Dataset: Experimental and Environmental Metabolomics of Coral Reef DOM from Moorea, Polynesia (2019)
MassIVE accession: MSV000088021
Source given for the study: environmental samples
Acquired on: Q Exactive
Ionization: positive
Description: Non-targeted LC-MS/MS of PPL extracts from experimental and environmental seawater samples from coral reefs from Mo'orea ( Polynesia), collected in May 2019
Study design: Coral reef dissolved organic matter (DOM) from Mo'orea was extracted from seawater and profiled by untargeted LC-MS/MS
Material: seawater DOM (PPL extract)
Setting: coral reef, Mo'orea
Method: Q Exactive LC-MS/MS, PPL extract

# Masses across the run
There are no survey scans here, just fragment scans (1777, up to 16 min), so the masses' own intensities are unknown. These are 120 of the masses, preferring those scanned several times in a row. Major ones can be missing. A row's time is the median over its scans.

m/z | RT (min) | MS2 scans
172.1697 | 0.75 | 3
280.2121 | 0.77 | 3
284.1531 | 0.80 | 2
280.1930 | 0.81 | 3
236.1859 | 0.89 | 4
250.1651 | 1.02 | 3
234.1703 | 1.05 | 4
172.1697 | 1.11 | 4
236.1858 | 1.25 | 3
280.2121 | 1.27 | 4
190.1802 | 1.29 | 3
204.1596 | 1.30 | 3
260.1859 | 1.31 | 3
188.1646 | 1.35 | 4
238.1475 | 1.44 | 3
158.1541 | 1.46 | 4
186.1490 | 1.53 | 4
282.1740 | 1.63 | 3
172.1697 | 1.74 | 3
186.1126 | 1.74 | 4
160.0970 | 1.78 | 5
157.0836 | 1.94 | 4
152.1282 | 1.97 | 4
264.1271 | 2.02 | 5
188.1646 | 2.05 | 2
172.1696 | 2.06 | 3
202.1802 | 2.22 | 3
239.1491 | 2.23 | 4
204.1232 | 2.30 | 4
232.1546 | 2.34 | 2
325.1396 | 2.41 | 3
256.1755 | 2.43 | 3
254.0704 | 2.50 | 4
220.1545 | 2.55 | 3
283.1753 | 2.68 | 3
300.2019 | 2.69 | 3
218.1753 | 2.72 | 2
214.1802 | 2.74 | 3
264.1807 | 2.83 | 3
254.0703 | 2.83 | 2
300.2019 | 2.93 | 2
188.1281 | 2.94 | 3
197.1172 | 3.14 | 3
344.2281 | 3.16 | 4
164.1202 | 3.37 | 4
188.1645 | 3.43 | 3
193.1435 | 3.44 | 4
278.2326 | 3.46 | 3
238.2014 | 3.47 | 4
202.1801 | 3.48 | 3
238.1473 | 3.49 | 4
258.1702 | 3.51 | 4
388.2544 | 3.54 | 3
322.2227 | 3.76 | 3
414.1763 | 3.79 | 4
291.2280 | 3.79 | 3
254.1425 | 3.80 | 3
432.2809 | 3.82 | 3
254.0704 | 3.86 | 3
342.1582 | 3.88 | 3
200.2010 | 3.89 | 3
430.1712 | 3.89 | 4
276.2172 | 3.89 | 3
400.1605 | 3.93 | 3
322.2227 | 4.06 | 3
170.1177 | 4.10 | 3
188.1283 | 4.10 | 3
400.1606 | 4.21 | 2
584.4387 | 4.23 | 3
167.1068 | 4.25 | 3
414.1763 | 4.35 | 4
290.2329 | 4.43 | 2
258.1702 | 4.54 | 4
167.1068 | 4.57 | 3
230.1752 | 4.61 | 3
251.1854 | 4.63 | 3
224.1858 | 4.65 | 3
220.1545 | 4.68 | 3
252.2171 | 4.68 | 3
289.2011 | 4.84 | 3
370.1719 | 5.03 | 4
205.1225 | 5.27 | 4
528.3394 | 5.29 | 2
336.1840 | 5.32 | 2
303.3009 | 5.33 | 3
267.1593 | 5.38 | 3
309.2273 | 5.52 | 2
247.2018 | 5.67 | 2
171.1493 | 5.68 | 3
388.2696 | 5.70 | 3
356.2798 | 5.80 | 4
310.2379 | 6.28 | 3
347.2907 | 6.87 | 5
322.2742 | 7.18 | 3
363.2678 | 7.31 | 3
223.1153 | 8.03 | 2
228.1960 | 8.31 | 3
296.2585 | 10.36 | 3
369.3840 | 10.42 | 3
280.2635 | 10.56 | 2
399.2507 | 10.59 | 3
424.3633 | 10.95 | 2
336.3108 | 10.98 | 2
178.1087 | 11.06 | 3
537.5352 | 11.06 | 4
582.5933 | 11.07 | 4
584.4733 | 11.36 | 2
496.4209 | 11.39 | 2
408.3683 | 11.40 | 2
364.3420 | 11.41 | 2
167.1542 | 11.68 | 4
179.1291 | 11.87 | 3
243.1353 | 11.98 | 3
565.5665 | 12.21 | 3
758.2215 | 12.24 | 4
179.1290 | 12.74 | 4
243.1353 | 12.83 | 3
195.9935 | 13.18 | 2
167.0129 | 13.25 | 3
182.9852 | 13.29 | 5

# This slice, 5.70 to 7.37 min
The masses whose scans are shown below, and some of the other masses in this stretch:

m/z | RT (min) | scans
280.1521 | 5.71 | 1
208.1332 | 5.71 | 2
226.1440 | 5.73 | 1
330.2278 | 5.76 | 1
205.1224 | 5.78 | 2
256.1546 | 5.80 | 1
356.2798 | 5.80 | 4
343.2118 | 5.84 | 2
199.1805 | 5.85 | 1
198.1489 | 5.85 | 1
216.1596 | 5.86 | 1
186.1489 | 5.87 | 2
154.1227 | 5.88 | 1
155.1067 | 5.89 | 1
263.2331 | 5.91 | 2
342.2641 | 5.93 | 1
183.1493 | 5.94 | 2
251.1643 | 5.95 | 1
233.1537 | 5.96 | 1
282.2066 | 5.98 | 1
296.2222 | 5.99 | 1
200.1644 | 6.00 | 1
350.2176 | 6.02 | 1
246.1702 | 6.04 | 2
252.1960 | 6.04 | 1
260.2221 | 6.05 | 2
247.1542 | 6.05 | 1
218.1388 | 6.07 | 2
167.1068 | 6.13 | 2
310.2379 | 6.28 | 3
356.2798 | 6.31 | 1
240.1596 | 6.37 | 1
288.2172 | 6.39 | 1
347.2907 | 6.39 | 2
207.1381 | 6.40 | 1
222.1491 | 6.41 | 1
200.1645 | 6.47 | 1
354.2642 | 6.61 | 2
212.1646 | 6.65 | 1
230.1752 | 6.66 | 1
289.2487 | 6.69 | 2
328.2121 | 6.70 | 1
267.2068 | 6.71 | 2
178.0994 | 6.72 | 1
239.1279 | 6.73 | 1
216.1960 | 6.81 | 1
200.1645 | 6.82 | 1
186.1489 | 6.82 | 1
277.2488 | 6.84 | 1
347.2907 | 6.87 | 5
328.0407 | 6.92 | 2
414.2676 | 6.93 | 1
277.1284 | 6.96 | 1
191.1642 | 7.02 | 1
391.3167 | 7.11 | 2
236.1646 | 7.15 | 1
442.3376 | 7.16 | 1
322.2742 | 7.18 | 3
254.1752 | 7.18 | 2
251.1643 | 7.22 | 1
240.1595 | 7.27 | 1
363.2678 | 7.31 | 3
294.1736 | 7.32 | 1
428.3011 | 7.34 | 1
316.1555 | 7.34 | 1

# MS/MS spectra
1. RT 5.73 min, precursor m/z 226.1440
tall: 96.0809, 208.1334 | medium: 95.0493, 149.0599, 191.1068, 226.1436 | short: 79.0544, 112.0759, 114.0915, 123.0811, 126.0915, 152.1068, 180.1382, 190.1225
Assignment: Composition C12H20NO3+; not identified further.
Peak formulas, by exact mass: 226.1436 precursor | 208.1334 C12H18NO2+ (loss of H2O) | 191.1068 C12H15O2+ (loss of H2O + NH3) | 190.1225 C12H16NO+ (loss of 2 H2O) | 149.0599 C9H9O2+ | 114.0915 C6H12NO+ (loss of C6H8O2) | 96.0809 C6H10N+ (loss of C6H10O3) | 95.0493 C6H7O+ (loss of C6H13NO2)

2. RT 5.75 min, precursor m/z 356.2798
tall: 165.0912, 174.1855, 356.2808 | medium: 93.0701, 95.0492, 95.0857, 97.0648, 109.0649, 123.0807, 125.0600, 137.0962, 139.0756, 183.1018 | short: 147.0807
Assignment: Ion formula probably C20H38NO4+.
Peak formulas, by exact mass: 356.2808 precursor | 183.1018 C10H15O3+ (loss of C10H23NO) | 174.1855 C10H24NO+ (loss of C10H14O3) | 165.0912 C10H13O2+ | 147.0807 C10H11O+ | 139.0756 C8H11O2+ | 137.0962 C9H13O+ | 125.0600 C7H9O2+ | 123.0807 C8H11O+ | 109.0649 C7H9O+ | 97.0648 C6H9O+ | 95.0857 C7H11+ | 95.0492 C6H7O+ | 93.0701 C7H9+

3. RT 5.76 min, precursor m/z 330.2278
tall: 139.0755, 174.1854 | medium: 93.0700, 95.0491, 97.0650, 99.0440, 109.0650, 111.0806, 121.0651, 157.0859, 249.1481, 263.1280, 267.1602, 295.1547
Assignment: Composition C17H32NO5+; not identified further.
Peak formulas, by exact mass: 267.1602 C15H23O4+ | 249.1481 C15H21O3+ | 174.1854 C10H24NO+ (loss of C7H8O4) | 157.0859 C8H13O3+ (loss of C9H19NO2) | 139.0755 C8H11O2+ (loss of C9H21NO3) | 121.0651 C8H9O+ | 111.0806 C7H11O+ | 109.0650 C7H9O+ | 99.0440 C5H7O2+ | 97.0650 C6H9O+ | 95.0491 C6H7O+ | 93.0700 C7H9+

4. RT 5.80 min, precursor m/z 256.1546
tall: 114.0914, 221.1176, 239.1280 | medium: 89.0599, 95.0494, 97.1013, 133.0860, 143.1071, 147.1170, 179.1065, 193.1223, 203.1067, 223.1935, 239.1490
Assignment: Composition C13H22NO4+; not identified further.
Peak formulas, by exact mass: 239.1280 C13H19O4+ (loss of NH3) | 221.1176 C13H17O3+ (loss of H2O + NH3) | 203.1067 C13H15O2+ (loss of 2 H2O + NH3) | 193.1223 C12H17O2+ (loss of CH5NO2) | 179.1065 C11H15O2+ (loss of C2H7NO2) | 147.1170 C11H15+ (loss of C2H7NO4) | 143.1071 C8H15O2+ (loss of C5H7NO2) | 133.0860 C6H13O3+ (loss of C7H9NO) | 97.1013 C7H13+ (loss of C6H9NO4) | 95.0494 C6H7O+ (loss of C7H15NO3) | 89.0599 C4H9O2+ (loss of C9H13NO2)

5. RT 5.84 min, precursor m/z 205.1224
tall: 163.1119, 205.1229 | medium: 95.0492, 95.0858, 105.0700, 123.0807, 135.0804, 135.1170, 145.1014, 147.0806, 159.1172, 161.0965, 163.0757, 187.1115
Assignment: Composition C13H17O2+; not identified further.
Peak formulas, by exact mass: 205.1229 precursor | 187.1115 C13H15O+ (loss of H2O) | 163.1119 C11H15O+ (loss of C2H2O) | 163.0757 C10H11O2+ (loss of C3H6) | 161.0965 C11H13O+ (loss of C2H4O) | 159.1172 C12H15+ (loss of CH2O2) | 147.0806 C10H11O+ (loss of C3H6O) | 145.1014 C11H13+ (loss of C2H4O2) | 135.1170 C10H15+ (loss of C3H2O2) | 135.0804 C9H11O+ (loss of C4H6O) | 123.0807 C8H11O+ (loss of C5H6O) | 105.0700 C8H9+ (loss of C5H8O2) | 95.0858 C7H11+ (loss of C6H6O2) | 95.0492 C6H7O+ (loss of C7H10O)

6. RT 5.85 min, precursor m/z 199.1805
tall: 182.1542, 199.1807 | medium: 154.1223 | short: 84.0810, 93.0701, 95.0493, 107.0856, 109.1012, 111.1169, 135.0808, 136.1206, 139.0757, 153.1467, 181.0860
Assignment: Ion formula probably C11H23N2O+.
Peak formulas, by exact mass: 199.1807 precursor | 182.1542 C11H20NO+ (loss of NH3) | 154.1223 C9H16NO+ (loss of C2H7N) | 111.1169 C8H15+ (loss of C3H8N2O) | 109.1012 C8H13+ (loss of C3H10N2O) | 107.0856 C8H11+ | 95.0493 C6H7O+ | 93.0701 C7H9+ | 84.0810 C5H10N+ (loss of C6H13NO)

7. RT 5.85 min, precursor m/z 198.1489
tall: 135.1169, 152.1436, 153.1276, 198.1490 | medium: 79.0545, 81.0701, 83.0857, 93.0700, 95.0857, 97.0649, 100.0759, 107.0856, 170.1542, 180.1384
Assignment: Composition C11H20NO2+; not identified further.
Peak formulas, by exact mass: 198.1490 precursor | 180.1384 C11H18NO+ (loss of H2O) | 170.1542 C10H20NO+ (loss of CO) | 153.1276 C10H17O+ (loss of CH3NO) | 152.1436 C10H18N+ (loss of CH2O2) | 135.1169 C10H15+ (loss of CH5NO2) | 107.0856 C8H11+ (loss of C3H9NO2) | 100.0759 C5H10NO+ (loss of C6H10O) | 97.0649 C6H9O+ (loss of C5H11NO) | 95.0857 C7H11+ (loss of C4H9NO2) | 93.0700 C7H9+ (loss of C4H11NO2) | 83.0857 C6H11+ (loss of C5H9NO2) | 81.0701 C6H9+ (loss of C5H11NO2) | 79.0545 C6H7+ (loss of C5H13NO2)

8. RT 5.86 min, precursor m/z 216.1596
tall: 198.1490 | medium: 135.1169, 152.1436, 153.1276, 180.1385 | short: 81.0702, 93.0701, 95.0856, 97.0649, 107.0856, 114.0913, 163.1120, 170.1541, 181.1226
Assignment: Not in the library, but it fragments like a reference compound (CCCC(C)CC(CN)CC(=O)O) offset by +27.9949 = +CO. 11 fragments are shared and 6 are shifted. That gives C11H21NO3 ([M+H]+). Treat the relationship as a lead only.
Peak formulas, by exact mass: 198.1490 C11H20NO2+ (loss of H2O) | 181.1226 C11H17O2+ (loss of H2O + NH3) | 180.1385 C11H18NO+ (loss of 2 H2O) | 170.1541 C10H20NO+ (loss of CH2O2) | 163.1120 C11H15O+ (loss of 2 H2O + NH3) | 153.1276 C10H17O+ (loss of CH5NO2) | 152.1436 C10H18N+ (loss of CH2O2 + H2O) | 135.1169 C10H15+ | 107.0856 C8H11+ | 97.0649 C6H9O+ (loss of C5H13NO2) | 95.0856 C7H11+ (loss of C4H11NO3) | 93.0701 C7H9+ | 81.0702 C6H9+ (loss of C5H13NO3)

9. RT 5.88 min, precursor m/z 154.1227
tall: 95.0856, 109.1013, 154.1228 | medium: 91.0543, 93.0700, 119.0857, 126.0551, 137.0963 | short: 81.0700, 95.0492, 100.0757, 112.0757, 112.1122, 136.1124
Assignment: Composition C9H16NO+; not identified further.
Peak formulas, by exact mass: 154.1228 precursor | 137.0963 C9H13O+ (loss of NH3) | 136.1124 C9H14N+ (loss of H2O) | 119.0857 C9H11+ (loss of H2O + NH3) | 112.1122 C7H14N+ (loss of C2H2O) | 112.0757 C6H10NO+ (loss of C3H6) | 109.1013 C8H13+ (loss of CH3NO) | 100.0757 C5H10NO+ (loss of C4H6) | 95.0856 C7H11+ (loss of C2H5NO) | 95.0492 C6H7O+ (loss of C3H9N) | 93.0700 C7H9+ (loss of C2H7NO) | 91.0543 C7H7+ | 81.0700 C6H9+ (loss of C3H7NO)

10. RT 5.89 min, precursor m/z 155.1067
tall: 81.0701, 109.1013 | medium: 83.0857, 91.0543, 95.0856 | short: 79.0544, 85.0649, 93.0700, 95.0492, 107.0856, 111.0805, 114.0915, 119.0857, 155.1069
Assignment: Composition C9H15O2+; not identified further.
Peak formulas, by exact mass: 155.1069 precursor | 119.0857 C9H11+ (loss of 2 H2O) | 111.0805 C7H11O+ (loss of C2H4O) | 109.1013 C8H13+ (loss of CH2O2) | 107.0856 C8H11+ (loss of CH4O2) | 95.0856 C7H11+ (loss of C2H4O2) | 95.0492 C6H7O+ (loss of C3H8O) | 93.0700 C7H9+ (loss of C2H6O2) | 91.0543 C7H7+ | 85.0649 C5H9O+ (loss of C4H6O) | 83.0857 C6H11+ (loss of C3H4O2) | 81.0701 C6H9+ (loss of C3H6O2) | 79.0544 C6H7+ (loss of C3H8O2)

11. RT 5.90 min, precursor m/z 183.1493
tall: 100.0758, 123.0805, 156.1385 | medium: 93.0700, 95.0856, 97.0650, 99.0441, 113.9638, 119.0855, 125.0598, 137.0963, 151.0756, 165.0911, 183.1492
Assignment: Likely formula C10H18N2O ([M+H]+, ion C10H19N2O+).
Peak formulas, by exact mass: 183.1492 precursor | 156.1385 C9H18NO+ (loss of HCN) | 137.0963 C9H13O+ (loss of CH6N2) | 123.0805 C8H11O+ (loss of C2H8N2) | 119.0855 C9H11+ | 100.0758 C5H10NO+ (loss of C5H9N) | 97.0650 C6H9O+ (loss of C4H10N2) | 95.0856 C7H11+ (loss of C3H8N2O) | 93.0700 C7H9+ (loss of C3H10N2O)

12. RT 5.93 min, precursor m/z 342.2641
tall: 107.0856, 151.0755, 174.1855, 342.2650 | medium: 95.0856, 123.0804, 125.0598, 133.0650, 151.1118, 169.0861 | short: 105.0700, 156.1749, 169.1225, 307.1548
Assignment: Ion formula probably C19H36NO4+.
Peak formulas, by exact mass: 342.2650 precursor | 174.1855 C10H24NO+ (loss of C9H12O3) | 169.1225 C10H17O2+ (loss of C9H19NO2) | 169.0861 C9H13O3+ (loss of C10H23NO) | 156.1749 C10H22N+ (loss of C9H14O4) | 151.1118 C10H15O+ (loss of C9H21NO3) | 151.0755 C9H11O2+ | 133.0650 C9H9O+ | 125.0598 C7H9O2+ | 123.0804 C8H11O+ | 107.0856 C8H11+ | 105.0700 C8H9+ | 95.0856 C7H11+

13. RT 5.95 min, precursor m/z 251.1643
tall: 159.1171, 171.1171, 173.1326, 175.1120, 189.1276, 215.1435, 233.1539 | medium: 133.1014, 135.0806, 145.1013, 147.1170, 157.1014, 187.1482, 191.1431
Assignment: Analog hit: Burrodin | C=C1C(=O)OC2CC(C)C3C(O)CC(=O)C3(C)CC12 | [M+H]+ | delta -13.9793 | +H2 -O. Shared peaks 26, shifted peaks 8. That gives C15H22O3 ([M+H]+). Treat the relationship as a lead only.
Peak formulas, by exact mass: 233.1539 C15H21O2+ (loss of H2O) | 215.1435 C15H19O+ (loss of 2 H2O) | 191.1431 C13H19O+ (loss of C2H4O2) | 189.1276 C13H17O+ (loss of C2H6O2) | 187.1482 C14H19+ (loss of CH2O2 + H2O) | 175.1120 C12H15O+ (loss of C3H8O2) | 173.1326 C13H17+ (loss of C2H6O3) | 171.1171 C13H15+ | 159.1171 C12H15+ (loss of C3H8O3) | 157.1014 C12H13+ | 147.1170 C11H15+ (loss of C4H8O3) | 145.1013 C11H13+ (loss of C4H10O3) | 135.0806 C9H11O+ (loss of C6H12O2) | 133.1014 C10H13+ (loss of C5H10O3)

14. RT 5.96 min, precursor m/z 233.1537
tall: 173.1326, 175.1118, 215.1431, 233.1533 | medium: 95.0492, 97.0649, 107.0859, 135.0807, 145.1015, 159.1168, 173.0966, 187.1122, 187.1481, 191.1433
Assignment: Appears at about the same time as scan 13, and together they fit one molecule, C15H22O3, as [M+H]+ there and [M+H-H2O]+ here. The ion is then C15H21O2+.
Peak formulas, by exact mass: 233.1533 precursor | 215.1431 C15H19O+ (loss of H2O) | 191.1433 C13H19O+ (loss of C2H2O) | 187.1481 C14H19+ (loss of CH2O2) | 187.1122 C13H15O+ (loss of C2H6O) | 175.1118 C12H15O+ (loss of C3H6O) | 173.1326 C13H17+ (loss of C2H4O2) | 173.0966 C12H13O+ (loss of C3H8O) | 159.1168 C12H15+ (loss of C3H6O2) | 145.1015 C11H13+ (loss of C4H8O2) | 135.0807 C9H11O+ (loss of C6H10O) | 107.0859 C8H11+ (loss of C7H10O2) | 97.0649 C6H9O+ (loss of C9H12O) | 95.0492 C6H7O+ (loss of C9H14O)

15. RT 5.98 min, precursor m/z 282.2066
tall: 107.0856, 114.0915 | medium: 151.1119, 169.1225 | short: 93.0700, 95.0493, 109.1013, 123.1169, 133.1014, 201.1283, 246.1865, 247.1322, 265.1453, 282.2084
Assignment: Composition C16H28NO3+; not identified further.
Peak formulas, by exact mass: 282.2084 precursor | 169.1225 C10H17O2+ (loss of C6H11NO) | 151.1119 C10H15O+ (loss of C6H13NO2) | 133.1014 C10H13+ (loss of C6H15NO3) | 123.1169 C9H15+ (loss of C7H13NO3) | 114.0915 C6H12NO+ (loss of C10H16O2) | 107.0856 C8H11+ (loss of C8H17NO3)

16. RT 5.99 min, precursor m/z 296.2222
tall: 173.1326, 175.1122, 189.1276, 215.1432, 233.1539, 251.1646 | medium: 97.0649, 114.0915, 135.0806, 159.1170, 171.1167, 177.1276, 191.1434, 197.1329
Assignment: Composition C17H30NO3+; not identified further.
Peak formulas, by exact mass: 251.1646 C15H23O3+ (loss of C2H7N) | 233.1539 C15H21O2+ | 215.1432 C15H19O+ | 197.1329 C15H17+ | 191.1434 C13H19O+ (loss of C4H11NO2) | 177.1276 C12H17O+ (loss of C5H13NO2) | 159.1170 C12H15+ | 135.0806 C9H11O+ (loss of C8H19NO2) | 97.0649 C6H9O+ (loss of C11H21NO2)

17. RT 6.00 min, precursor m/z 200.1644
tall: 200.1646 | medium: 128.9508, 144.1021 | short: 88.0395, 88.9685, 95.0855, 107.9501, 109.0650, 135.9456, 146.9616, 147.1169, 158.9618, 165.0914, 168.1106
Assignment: Ion formula probably C11H22NO2+.

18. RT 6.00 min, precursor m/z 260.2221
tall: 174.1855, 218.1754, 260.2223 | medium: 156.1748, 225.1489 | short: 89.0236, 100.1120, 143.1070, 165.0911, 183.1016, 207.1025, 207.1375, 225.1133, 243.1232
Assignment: Likely formula C14H29NO3 ([M+H]+, ion C14H30NO3+).
Peak formulas, by exact mass: 260.2223 precursor | 218.1754 C11H24NO3+ (loss of C3H6) | 174.1855 C10H24NO+ (loss of C4H6O2) | 156.1748 C10H22N+ (loss of C4H8O3) | 143.1070 C8H15O2+ (loss of C6H15NO) | 89.0236 C3H5O3+ (loss of C11H25N)

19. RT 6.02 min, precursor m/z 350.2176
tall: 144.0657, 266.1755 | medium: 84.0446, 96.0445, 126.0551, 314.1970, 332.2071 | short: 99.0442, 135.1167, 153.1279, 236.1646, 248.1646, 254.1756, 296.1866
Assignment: Composition C16H32NO7+; not identified further.
Peak formulas, by exact mass: 332.2071 C16H30NO6+ (loss of H2O) | 314.1970 C16H28NO5+ (loss of 2 H2O) | 296.1866 C16H26NO4+ (loss of 3 H2O) | 266.1755 C15H24NO3+ | 254.1756 C14H24NO3+ | 248.1646 C15H22NO2+ | 236.1646 C14H22NO2+ | 153.1279 C10H17O+ (loss of C6H15NO6) | 144.0657 C6H10NO3+ | 135.1167 C10H15+ | 126.0551 C6H8NO2+ | 99.0442 C5H7O2+ | 96.0445 C5H6NO+ | 84.0446 C4H6NO+

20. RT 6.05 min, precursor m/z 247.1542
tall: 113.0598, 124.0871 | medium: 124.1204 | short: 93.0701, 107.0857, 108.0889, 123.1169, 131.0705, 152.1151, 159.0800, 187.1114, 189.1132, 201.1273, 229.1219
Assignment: Likely formula C12H22O5 ([M+H]+, ion C12H23O5+).
Peak formulas, by exact mass: 131.0705 C6H11O3+ (loss of C6H12O2) | 123.1169 C9H15+ (loss of C3H8O5) | 113.0598 C6H9O2+ (loss of C6H14O3) | 107.0857 C8H11+

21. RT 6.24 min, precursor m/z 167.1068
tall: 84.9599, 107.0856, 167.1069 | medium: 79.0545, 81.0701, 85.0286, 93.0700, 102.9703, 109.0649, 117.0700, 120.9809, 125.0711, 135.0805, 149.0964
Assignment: Likely formula C10H14O2 ([M+H]+, ion C10H15O2+).
Chance of each structure for C10H14O2 [M+H]+: methyl 3-cyclohexylprop-2-ynoate, COC(=O)C#CC1CCCCC1 0.07 | 3-methoxy-3a,4,5,6,7,7a-hexahydroinden-1-one, COC1=CC(=O)C2CCCCC12 0.06 | not listed 0.87
Peak formulas, by exact mass: 167.1069 precursor | 149.0964 C10H13O+ (loss of H2O) | 135.0805 C9H11O+ (loss of CH4O) | 117.0700 C9H9+ | 109.0649 C7H9O+ (loss of C3H6O) | 107.0856 C8H11+ (loss of C2H4O2) | 93.0700 C7H9+ (loss of C3H6O2) | 85.0286 C4H5O2+ (loss of C6H10) | 81.0701 C6H9+ (loss of C4H6O2) | 79.0545 C6H7+ (loss of C4H8O2)

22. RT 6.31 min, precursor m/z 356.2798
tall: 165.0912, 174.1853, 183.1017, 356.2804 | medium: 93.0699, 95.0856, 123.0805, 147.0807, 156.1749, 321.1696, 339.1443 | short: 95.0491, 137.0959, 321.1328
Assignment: Ion formula probably C20H38NO4+.
Peak formulas, by exact mass: 356.2804 precursor | 183.1017 C10H15O3+ (loss of C10H23NO) | 174.1853 C10H24NO+ (loss of C10H14O3) | 165.0912 C10H13O2+ | 156.1749 C10H22N+ | 147.0807 C10H11O+ | 137.0959 C9H13O+ | 123.0805 C8H11O+ | 95.0856 C7H11+ | 95.0491 C6H7O+ | 93.0699 C7H9+

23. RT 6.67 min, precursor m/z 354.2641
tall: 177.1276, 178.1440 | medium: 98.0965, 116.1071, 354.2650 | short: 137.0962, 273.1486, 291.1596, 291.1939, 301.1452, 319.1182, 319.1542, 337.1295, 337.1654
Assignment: Likely formula C20H35NO4 ([M+H]+, ion C20H36NO4+). Class: Benzene and substituted derivatives.
Peak formulas, by exact mass: 354.2650 precursor | 178.1440 C8H20NO3+ (loss of C12H16O) | 177.1276 C12H17O+ (loss of C8H19NO3) | 116.1071 C6H14NO+ | 98.0965 C6H12N+

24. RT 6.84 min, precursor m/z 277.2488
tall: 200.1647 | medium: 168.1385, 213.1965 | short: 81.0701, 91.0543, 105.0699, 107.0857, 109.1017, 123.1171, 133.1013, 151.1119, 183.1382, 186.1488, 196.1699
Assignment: Ranked ion formulas (unconfirmed): C14H33N2O3+, score 0.28.

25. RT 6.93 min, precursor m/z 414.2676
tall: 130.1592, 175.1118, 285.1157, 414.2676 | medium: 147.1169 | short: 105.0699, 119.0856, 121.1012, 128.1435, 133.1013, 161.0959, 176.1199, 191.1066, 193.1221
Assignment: Likely formula C22H39NO4S ([M+H]+, ion C22H40NO4S+).
Peak formulas, by exact mass: 414.2676 precursor | 285.1157 C14H21O4S+ (loss of C8H19N) | 193.1221 C12H17O2+ | 191.1066 C12H15O2+ | 176.1199 C12H16O+• | 175.1118 C12H15O+ | 161.0959 C11H13O+ | 147.1169 C11H15+ | 133.1013 C10H13+ | 130.1592 C8H20N+ | 128.1435 C8H18N+ | 121.1012 C9H13+ | 119.0856 C9H11+

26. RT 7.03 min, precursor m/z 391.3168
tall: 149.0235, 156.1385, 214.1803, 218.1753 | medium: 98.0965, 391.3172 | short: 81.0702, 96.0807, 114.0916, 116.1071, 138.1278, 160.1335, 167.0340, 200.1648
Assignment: Small ions: 156.1385 C9H18NO+, 98.0965 C6H12N+.

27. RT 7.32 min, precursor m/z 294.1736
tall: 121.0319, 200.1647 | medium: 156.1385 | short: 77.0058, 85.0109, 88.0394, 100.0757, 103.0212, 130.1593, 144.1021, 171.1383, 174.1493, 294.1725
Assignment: Likely formula C13H27NO4S ([M+H]+, ion C13H28NO4S+).
Peak formulas, by exact mass: 294.1725 precursor | 200.1647 C11H22NO2+ (loss of C2H6O2S) | 156.1385 C9H18NO+ (loss of C4H10O3S) | 144.1021 C7H14NO2+ (loss of C6H14O2S) | 130.1593 C8H20N+ (loss of C5H8O4S) | 121.0319 C4H9O2S+ (loss of C9H19NO2)

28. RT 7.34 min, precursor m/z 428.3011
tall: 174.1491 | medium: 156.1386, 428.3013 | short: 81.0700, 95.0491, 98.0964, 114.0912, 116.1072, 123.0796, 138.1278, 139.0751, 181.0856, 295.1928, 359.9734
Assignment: Ion formula probably C23H42NO6+.
Peak formulas, by exact mass: 428.3013 precursor | 174.1491 C9H20NO2+ | 156.1386 C9H18NO+ | 98.0964 C6H12N+

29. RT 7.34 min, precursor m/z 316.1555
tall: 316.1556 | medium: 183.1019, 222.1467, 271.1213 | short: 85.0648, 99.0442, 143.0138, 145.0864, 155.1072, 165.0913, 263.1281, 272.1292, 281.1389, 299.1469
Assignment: Ion formula probably C13H27NNaO4S+.
Peak formulas, by exact mass: 316.1556 precursor | 272.1292 C11H23NNaO3S+ (loss of C2H4O) | 222.1467 C11H21NNaO2+ (loss of C2H6O2S) | 183.1019 C10H15O3+ | 165.0913 C10H13O2+ | 155.1072 C9H15O2+ | 145.0864 C7H13O3+ (loss of C6H14NNaOS) | 99.0442 C5H7O2+ | 85.0648 C5H9O+

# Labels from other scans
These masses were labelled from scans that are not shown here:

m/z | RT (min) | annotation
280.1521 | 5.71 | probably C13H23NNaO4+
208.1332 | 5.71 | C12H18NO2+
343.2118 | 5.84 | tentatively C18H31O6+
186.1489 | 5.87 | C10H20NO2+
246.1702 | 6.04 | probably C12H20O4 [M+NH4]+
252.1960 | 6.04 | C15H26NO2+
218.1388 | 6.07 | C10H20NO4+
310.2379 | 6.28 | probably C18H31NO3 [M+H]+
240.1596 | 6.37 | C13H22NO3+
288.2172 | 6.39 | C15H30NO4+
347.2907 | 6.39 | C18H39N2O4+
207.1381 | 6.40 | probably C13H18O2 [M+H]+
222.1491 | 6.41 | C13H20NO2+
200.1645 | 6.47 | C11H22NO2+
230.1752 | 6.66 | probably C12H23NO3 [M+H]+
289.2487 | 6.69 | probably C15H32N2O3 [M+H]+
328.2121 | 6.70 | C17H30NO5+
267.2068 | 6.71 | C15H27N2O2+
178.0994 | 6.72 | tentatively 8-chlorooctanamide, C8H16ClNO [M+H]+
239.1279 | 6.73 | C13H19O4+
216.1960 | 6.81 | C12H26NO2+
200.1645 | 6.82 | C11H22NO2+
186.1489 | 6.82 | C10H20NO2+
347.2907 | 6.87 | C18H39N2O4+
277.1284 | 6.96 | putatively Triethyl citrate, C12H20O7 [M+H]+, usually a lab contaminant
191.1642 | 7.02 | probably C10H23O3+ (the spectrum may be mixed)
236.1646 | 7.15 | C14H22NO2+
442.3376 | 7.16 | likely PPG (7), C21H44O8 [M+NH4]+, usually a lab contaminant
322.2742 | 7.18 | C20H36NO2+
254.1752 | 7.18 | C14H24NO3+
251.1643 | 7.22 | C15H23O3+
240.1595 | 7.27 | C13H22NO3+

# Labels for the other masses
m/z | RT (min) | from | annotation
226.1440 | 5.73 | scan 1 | C12H20NO3+
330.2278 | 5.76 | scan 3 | C17H32NO5+
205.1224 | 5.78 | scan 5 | C13H17O2+
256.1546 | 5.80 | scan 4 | C13H22NO4+
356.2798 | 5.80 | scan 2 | tentatively C20H38NO4+
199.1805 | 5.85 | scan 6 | tentatively C11H23N2O+
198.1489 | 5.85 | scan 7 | C11H20NO2+
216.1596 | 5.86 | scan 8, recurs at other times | probably C11H21NO3 [M+H]+ (perhaps background, or a peak's tail)
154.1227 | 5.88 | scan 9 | C9H16NO+
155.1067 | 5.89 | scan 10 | C9H15O2+
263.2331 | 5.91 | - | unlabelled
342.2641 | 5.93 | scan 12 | tentatively C19H36NO4+
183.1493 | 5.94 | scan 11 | probably C10H18N2O [M+H]+
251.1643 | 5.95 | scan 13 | probably C15H22O3 [M+H]+
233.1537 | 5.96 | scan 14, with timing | probably [M+H-H2O]+ of the molecule that gives 251.1643 (C15H22O3)
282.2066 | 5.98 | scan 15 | C16H28NO3+
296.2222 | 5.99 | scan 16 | C17H30NO3+
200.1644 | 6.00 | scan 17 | tentatively C11H22NO2+
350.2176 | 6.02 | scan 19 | C16H32NO7+
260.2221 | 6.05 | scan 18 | probably C14H29NO3 [M+H]+
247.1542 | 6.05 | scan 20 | probably C12H22O5 [M+H]+
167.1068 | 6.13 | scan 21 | probably C10H14O2 [M+H]+
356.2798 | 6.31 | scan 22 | tentatively C20H38NO4+
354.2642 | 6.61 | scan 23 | probably C20H35NO4 [M+H]+
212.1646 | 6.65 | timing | probably [M+H-H2O]+ of the molecule that gives 230.1752 (C12H23NO3)
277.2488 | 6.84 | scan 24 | unlabelled
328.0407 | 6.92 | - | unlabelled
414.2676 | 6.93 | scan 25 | probably C22H39NO4S [M+H]+
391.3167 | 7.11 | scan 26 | unlabelled
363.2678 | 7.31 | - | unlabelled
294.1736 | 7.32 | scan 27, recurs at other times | probably C13H27NO4S [M+H]+ (perhaps background, or a peak's tail)
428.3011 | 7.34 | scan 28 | tentatively C23H42NO6+
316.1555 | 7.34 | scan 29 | tentatively C13H27NNaO4S+

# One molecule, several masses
- At 5.95 min, 2 masses probably come from one molecule, C15H22O3: 251.1643 [M+H]+ and 233.1537 [M+H-H2O]+.
- At 6.66 min, 2 masses probably come from one molecule, C12H23NO3: 230.1752 [M+H]+ and 212.1646 [M+H-H2O]+.